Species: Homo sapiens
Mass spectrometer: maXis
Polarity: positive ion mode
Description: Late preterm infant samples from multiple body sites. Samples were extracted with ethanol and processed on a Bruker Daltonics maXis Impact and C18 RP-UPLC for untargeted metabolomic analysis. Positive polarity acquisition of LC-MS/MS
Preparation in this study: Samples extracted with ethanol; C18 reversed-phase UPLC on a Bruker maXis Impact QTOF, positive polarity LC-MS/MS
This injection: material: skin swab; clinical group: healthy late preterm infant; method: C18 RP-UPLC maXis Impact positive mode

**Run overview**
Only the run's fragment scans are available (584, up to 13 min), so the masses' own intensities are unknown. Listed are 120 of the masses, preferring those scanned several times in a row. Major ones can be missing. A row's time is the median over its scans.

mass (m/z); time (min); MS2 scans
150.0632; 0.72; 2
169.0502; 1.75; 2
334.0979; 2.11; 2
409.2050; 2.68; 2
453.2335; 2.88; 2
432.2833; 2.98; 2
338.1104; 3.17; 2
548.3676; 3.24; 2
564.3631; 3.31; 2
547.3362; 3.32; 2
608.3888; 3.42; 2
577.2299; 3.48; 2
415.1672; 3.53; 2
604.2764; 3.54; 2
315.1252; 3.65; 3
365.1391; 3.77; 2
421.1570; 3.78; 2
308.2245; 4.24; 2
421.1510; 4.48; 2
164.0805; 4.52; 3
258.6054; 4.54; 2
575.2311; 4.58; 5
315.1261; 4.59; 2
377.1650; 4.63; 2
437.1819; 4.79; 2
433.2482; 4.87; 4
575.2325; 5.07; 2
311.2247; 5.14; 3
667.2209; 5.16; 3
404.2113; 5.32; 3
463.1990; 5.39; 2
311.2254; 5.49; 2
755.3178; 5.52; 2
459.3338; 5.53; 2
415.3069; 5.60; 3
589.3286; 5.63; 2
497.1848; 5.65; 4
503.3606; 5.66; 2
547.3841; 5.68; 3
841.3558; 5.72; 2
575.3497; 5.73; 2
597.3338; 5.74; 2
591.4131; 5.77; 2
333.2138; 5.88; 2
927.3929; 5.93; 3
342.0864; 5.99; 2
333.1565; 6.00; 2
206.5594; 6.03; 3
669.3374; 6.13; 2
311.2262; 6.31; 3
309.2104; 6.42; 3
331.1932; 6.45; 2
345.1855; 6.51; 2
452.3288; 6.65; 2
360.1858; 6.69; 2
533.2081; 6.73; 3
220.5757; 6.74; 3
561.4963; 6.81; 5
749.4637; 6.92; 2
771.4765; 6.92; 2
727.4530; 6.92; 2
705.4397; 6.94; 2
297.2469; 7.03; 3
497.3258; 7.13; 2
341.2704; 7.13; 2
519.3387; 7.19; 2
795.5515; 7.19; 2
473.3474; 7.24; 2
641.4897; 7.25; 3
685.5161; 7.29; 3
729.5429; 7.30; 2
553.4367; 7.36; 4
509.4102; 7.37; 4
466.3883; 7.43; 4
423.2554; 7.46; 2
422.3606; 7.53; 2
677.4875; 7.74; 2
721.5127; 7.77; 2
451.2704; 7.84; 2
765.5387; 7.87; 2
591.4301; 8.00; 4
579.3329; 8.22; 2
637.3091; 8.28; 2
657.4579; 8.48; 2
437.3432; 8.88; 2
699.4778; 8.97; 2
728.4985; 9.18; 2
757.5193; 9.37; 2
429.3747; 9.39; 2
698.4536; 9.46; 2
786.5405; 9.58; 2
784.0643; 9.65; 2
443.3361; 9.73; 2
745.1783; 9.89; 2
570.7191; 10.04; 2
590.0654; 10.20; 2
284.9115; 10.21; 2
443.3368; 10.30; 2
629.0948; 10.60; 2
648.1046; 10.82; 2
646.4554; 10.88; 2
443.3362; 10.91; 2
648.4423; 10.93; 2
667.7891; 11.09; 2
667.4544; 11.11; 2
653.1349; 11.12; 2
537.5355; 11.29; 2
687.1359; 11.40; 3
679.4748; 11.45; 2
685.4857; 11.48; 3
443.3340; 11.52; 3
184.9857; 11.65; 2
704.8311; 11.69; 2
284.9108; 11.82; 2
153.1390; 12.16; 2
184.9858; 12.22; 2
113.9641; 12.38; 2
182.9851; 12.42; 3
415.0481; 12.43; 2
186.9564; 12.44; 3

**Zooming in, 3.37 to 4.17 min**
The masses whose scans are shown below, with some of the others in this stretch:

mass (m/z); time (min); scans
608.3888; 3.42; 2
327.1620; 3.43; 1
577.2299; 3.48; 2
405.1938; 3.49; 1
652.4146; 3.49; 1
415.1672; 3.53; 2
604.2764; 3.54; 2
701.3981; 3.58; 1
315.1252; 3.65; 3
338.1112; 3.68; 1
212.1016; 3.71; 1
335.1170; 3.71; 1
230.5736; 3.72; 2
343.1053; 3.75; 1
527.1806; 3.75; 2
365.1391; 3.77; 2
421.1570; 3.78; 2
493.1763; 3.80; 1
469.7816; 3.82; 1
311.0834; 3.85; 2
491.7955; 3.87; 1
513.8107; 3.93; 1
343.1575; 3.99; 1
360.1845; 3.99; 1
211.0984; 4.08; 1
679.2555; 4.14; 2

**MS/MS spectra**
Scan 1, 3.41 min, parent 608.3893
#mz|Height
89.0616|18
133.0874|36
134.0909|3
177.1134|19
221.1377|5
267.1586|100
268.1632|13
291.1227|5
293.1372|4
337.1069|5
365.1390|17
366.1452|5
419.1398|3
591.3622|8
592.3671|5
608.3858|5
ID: Tentatively HO-PEG13-OH, OCCOCCOCCOCCOCCOCCOCCOCCOCCOCCOCCOCCOCCO (C26H54O14, [M+NH4]+). (p = 0.68). Likely class: Organooxygen compounds.
Peaks: 608.3858: C26H58NO14+ precursor | 591.3622: C26H55O14+ loss of NH3 | 291.1227: C16H19O5+ | 267.1586: C15H23O4+ | 221.1377: C10H21O5+ | 177.1134: C8H17O4+ | 133.0874: C6H13O3+ | 89.0616: C4H9O2+
Candidates for C26H54O14 [M+NH4]+, with the chance of each: HO-PEG13-OH, OCCOCCOCCOCCOCCOCCOCCOCCOCCOCCOCCOCCOCCO: 0.68 | not listed: 0.32

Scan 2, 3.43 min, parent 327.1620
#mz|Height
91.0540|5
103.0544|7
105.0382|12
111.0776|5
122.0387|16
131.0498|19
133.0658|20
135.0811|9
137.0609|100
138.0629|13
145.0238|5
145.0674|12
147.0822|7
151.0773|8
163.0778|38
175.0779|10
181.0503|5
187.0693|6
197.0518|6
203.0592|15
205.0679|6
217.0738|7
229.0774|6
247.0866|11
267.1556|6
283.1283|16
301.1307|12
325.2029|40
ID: Composition C20H23O4+; not identified further. A better scan would help confirm this. Much of the strong signal is not assigned to this ion.

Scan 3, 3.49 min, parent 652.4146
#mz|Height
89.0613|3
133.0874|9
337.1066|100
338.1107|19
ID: Ion formula probably C28H62NO15+.

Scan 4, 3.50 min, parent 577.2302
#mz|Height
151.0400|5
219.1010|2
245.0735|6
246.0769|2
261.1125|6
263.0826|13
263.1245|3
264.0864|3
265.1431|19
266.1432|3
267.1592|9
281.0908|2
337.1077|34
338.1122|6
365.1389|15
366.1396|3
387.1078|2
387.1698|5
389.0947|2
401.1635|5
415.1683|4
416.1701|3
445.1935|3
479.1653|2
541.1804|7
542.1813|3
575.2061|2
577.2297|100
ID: Tentatively Ssioriside, COc1cc(CC(CO)C(COC2OCC(O)C(O)C2O)Cc2cc(OC)c(O)c(OC)c2)cc(OC)c1O or a related isomer (C27H38O12, [M+Na]+). Another ion of the same compound would help confirm this. (p = 0.50).
Peaks: 577.2297: C27H38NaO12+ precursor | 387.1698: C18H27O9+ | 387.1078: C18H20NaO8+ | 263.1245: C13H20NaO4+ | 151.0400: C8H7O3+

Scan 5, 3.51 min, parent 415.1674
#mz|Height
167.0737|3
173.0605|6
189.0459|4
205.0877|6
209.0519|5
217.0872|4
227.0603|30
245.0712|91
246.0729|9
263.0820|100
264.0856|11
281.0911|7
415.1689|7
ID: Candidate ion formulas, none certain: C22H27N2O4S+ 0.24.

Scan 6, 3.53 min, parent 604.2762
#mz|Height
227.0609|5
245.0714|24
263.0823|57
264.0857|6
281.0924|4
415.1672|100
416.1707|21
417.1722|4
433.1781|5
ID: C30H39N5NaO7+; most likely C30H39N5O7 as [M+Na]+. No structure assigned. Another ion of the same compound would help confirm this. (p = 0.75)

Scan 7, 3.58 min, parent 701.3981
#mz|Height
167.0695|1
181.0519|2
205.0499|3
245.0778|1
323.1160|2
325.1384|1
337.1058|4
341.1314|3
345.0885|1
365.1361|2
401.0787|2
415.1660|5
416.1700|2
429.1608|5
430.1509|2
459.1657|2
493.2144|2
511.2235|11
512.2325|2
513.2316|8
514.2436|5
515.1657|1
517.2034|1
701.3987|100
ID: Likely HO-PEG15-OH, OCCOCCOCCOCCOCCOCCOCCOCCOCCOCCOCCOCCOCCOCCOCCO (C30H62O16, [M+Na]+). Another ion of the same compound would help confirm this. (p = 0.88).
Peaks: 701.3987: C30H62NaO16+ precursor | 511.2235: C18H39O16+ | 493.2144: C18H37O15+ | 459.1657: C15H32NaO14+ | 429.1608: C14H30NaO13+ | 323.1160: C16H19O7+ | 181.0519: C9H9O4+

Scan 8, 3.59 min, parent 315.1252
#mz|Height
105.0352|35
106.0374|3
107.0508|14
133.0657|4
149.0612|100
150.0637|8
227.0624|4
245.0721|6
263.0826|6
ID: Likely Diethylene glycol dibenzoate, O=C(OCCOCCOC(=O)c1ccccc1)c1ccccc1 or a close isomer (C18H18O5, [M+H]+). (p = 0.87).
Peaks: 149.0612: C9H9O2+ | 133.0657: C9H9O+ | 107.0508: C7H7O+ | 105.0352: C7H5O+
Candidates for C18H18O5 [M+H]+, with the chance of each: Diethylene glycol dibenzoate, O=C(OCCOCCOC(=O)c1ccccc1)c1ccccc1: 0.47 | not listed: 0.53

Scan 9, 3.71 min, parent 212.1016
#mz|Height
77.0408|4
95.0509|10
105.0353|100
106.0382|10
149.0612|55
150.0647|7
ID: Tentatively 2-(2-Hydroxyethoxy)ethyl benzoate, O=C(OCCOCCO)c1ccccc1 (C11H14O4, [M+H]+). The selected precursor is its M+1 isotope peak. (p = 0.57)

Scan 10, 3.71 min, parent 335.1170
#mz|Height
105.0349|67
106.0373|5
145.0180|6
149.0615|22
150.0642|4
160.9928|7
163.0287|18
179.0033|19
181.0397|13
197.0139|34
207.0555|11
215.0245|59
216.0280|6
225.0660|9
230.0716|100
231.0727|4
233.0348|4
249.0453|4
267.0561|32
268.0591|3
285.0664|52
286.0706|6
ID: Reads as metal adduct ion. (p = 0.66)

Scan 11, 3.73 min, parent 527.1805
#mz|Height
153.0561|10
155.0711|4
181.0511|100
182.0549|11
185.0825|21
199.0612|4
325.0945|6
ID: Tentatively COc1cc(C(=O)OCC2OC(Oc3cc(OC)c(OC)c(OC)c3)C(O)C(O)C2O)cc(OC)c1O or a related isomer (C24H30O13, [M+H]+). (p = 0.53).
Peaks: 325.0945: C15H17O8+ | 185.0825: C9H13O4+ | 181.0511: C9H9O4+ | 153.0561: C8H9O3+
Candidates for C24H30O13 [M+H]+, with the chance of each: COc1cc(C(=O)OCC2OC(Oc3cc(OC)c(OC)c(OC)c3)C(O)C(O)C2O)cc(OC)c1O: 0.12 | COc1cc(OC)c(OC2OC(COC(=O)c3cc(OC)c(O)c(OC)c3)C(O)C(O)C2O)c(OC)c1 (in silico): 0.04 | not listed: 0.84

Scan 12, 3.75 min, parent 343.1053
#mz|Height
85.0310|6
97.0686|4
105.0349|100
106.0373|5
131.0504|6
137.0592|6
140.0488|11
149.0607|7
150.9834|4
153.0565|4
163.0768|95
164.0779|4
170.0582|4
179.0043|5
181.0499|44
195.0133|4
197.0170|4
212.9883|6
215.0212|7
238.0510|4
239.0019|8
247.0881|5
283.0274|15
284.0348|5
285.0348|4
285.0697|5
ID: C15H19O9+; most likely C15H20O10 as [M+H-H2O]+. No structure assigned. A better scan would help confirm this. (p = 0.78).
Peaks: 215.0212: C8H7O7+ | 195.0133: C5H7O8+ | 181.0499: C9H9O4+ | 163.0768: C10H11O2+ | 153.0565: C8H9O3+ | 149.0607: C9H9O2+ | 137.0592: C8H9O2+ | 131.0504: C9H7O+ | 105.0349: C7H5O+
Candidates, with the chance of each: COc1cc(C(=O)OCC2OC(O)C(O)C(O)C2O)cc(OC)c1O as [M+H-H2O]+: 0.49 | Benzoic acid + 1O, 2MeO, O-Hex, COc1cc(C(=O)OC2OC(CO)C(O)C(O)C2O)cc(OC)c1O as [M+H-H2O]+: 0.08 | COc1cc2cc(OC)c1OC1OC(COC2=O)C(O)C(O)C1O as [M+H]+: 0.03 | not listed: 0.40

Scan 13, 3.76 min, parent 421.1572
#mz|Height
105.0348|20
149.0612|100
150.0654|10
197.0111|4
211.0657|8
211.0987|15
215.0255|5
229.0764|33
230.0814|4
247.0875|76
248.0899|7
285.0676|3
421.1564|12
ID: Candidate ion formulas, none certain: C15H25N4O10+ 0.09.

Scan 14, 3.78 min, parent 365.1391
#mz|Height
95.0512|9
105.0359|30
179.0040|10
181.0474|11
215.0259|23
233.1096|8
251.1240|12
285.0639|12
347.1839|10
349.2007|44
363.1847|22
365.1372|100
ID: Ion formula probably C20H22NaO5+. A better scan would help confirm this.

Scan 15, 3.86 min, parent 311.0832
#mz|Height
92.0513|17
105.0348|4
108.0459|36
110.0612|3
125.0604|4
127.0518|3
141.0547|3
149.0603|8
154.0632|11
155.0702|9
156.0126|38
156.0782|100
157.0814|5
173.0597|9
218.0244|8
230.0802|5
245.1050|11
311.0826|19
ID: Likely Sulfadimethoxine, COc1cc(NS(=O)(=O)c2ccc(N)cc2)nc(OC)n1 (C12H14N4O4S, [M+H]+). (p = 0.79).
Peaks: 311.0826: C12H15N4O4S+ precursor | 245.1050: C12H13N4O2+ loss of H2O2S | 218.0244: C6H8N3O4S+ loss of C6H7N | 156.0126: C6H6NO2S+ | 155.0702: C8H11O3+ | 149.0603: C9H9O2+ | 108.0459: C6H6NO+
Candidates for C12H14N4O4S [M+H]+, with the chance of each: Sulfadimethoxine, COc1cc(NS(=O)(=O)c2ccc(N)cc2)nc(OC)n1: 0.79 | sulphamoprine, COc1cc(OC)nc(NS(=O)(=O)c2ccc(N)cc2)n1: 0.09 | Sulfadoxine, COc1ncnc(NS(=O)(=O)c2ccc(N)cc2)c1OC: 0.05 | not listed: 0.07

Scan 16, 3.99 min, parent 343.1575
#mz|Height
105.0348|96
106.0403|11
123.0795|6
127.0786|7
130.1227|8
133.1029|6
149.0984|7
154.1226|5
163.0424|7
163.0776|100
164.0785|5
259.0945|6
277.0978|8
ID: Composition C20H23O5+; not identified further. A better scan would help confirm this.

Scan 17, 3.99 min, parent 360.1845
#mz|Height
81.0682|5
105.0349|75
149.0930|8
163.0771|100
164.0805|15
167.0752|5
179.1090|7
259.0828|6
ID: Tentatively Di(propylene glycol) dibenzoate, CC(COCC(C)OC(=O)c1ccccc1)OC(=O)c1ccccc1 (C20H22O5, [M+NH4]+). (p = 0.62). Likely class: Benzene and substituted derivatives.
Peaks: 179.1090: C11H15O2+ | 163.0771: C10H11O2+ | 105.0349: C7H5O+ | 81.0682: C6H9+
Candidates for C20H22O5 [M+NH4]+, with the chance of each: Di(propylene glycol) dibenzoate, CC(COCC(C)OC(=O)c1ccccc1)OC(=O)c1ccccc1: 0.62 | 2-(2-benzoyloxypropoxy)propyl benzoate, CC(COC(=O)c1ccccc1)OCC(C)OC(=O)c1ccccc1: 0.14 | 2-(1-benzoyloxypropan-2-yloxy)propyl benzoate, CC(COC(=O)c1ccccc1)OC(C)COC(=O)c1ccccc1: 0.06 | 3-(3-benzoyloxypropoxy)propyl benzoate, O=C(OCCCOCCCOC(=O)c1ccccc1)c1ccccc1: 0.04 | not listed: 0.14

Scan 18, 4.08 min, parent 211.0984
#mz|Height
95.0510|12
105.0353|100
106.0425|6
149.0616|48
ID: Likely 2-(2-Hydroxyethoxy)ethyl benzoate, O=C(OCCOCCO)c1ccccc1 (C11H14O4, [M+H]+). (p = 0.75).
Peaks: 149.0616: C9H9O2+ loss of C2H6O2 | 105.0353: C7H5O+ benzoyl | 95.0510: C6H7O+
Candidates for C11H14O4 [M+H]+, with the chance of each: 2-(2-Hydroxyethoxy)ethyl benzoate, O=C(OCCOCCO)c1ccccc1: 0.75 | not listed: 0.25

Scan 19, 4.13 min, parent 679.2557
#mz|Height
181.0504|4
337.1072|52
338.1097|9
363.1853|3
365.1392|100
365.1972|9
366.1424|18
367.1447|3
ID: Candidate ion formulas, none certain: C40H39O10+ 0.33.

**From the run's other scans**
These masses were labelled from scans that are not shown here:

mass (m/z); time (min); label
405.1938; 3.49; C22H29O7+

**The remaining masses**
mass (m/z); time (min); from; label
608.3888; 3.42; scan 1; tentatively HO-PEG13-OH, C26H54O14 [M+NH4]+, usually a lab contaminant
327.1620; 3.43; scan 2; probably C20H23O4+ (the spectrum may be mixed)
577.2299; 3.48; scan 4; tentatively Ssioriside or an isomer, C27H38O12 [M+Na]+
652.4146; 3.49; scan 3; tentatively C28H62NO15+
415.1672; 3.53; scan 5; unknown
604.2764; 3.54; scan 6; probably C30H39N5O7 [M+Na]+
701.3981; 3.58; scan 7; likely HO-PEG15-OH, C30H62O16 [M+Na]+, usually a lab contaminant
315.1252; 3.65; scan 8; likely Diethylene glycol dibenzoate or an isomer, C18H18O5 [M+H]+, usually a lab contaminant
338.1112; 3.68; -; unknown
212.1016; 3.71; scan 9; perhaps an isotope peak of C11H15O4+
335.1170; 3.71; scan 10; probably a metal adduct ion
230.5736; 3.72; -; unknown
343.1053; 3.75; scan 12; probably C15H20O10 [M+H-H2O]+
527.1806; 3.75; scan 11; tentatively COc1cc(C(=O)OCC2OC(Oc3cc(OC)c(OC)c(OC)c3)C(O)C(O)C2O)cc(OC)c1O or an isomer, C24H30O13 [M+H]+
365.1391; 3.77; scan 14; tentatively C20H22NaO5+
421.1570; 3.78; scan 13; unknown
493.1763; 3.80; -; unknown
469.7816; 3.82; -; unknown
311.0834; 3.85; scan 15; likely Sulfadimethoxine, C12H14N4O4S [M+H]+, often an added standard
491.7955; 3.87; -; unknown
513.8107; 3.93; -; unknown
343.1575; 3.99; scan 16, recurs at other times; probably C20H23O5+ (perhaps background, or a peak's tail)
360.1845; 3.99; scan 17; tentatively Di(propylene glycol) dibenzoate, C20H22O5 [M+NH4]+, usually a lab contaminant
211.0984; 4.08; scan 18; likely 2-(2-Hydroxyethoxy)ethyl benzoate, C11H14O4 [M+H]+, usually a lab contaminant
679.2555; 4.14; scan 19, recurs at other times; unknown (perhaps background, or a peak's tail)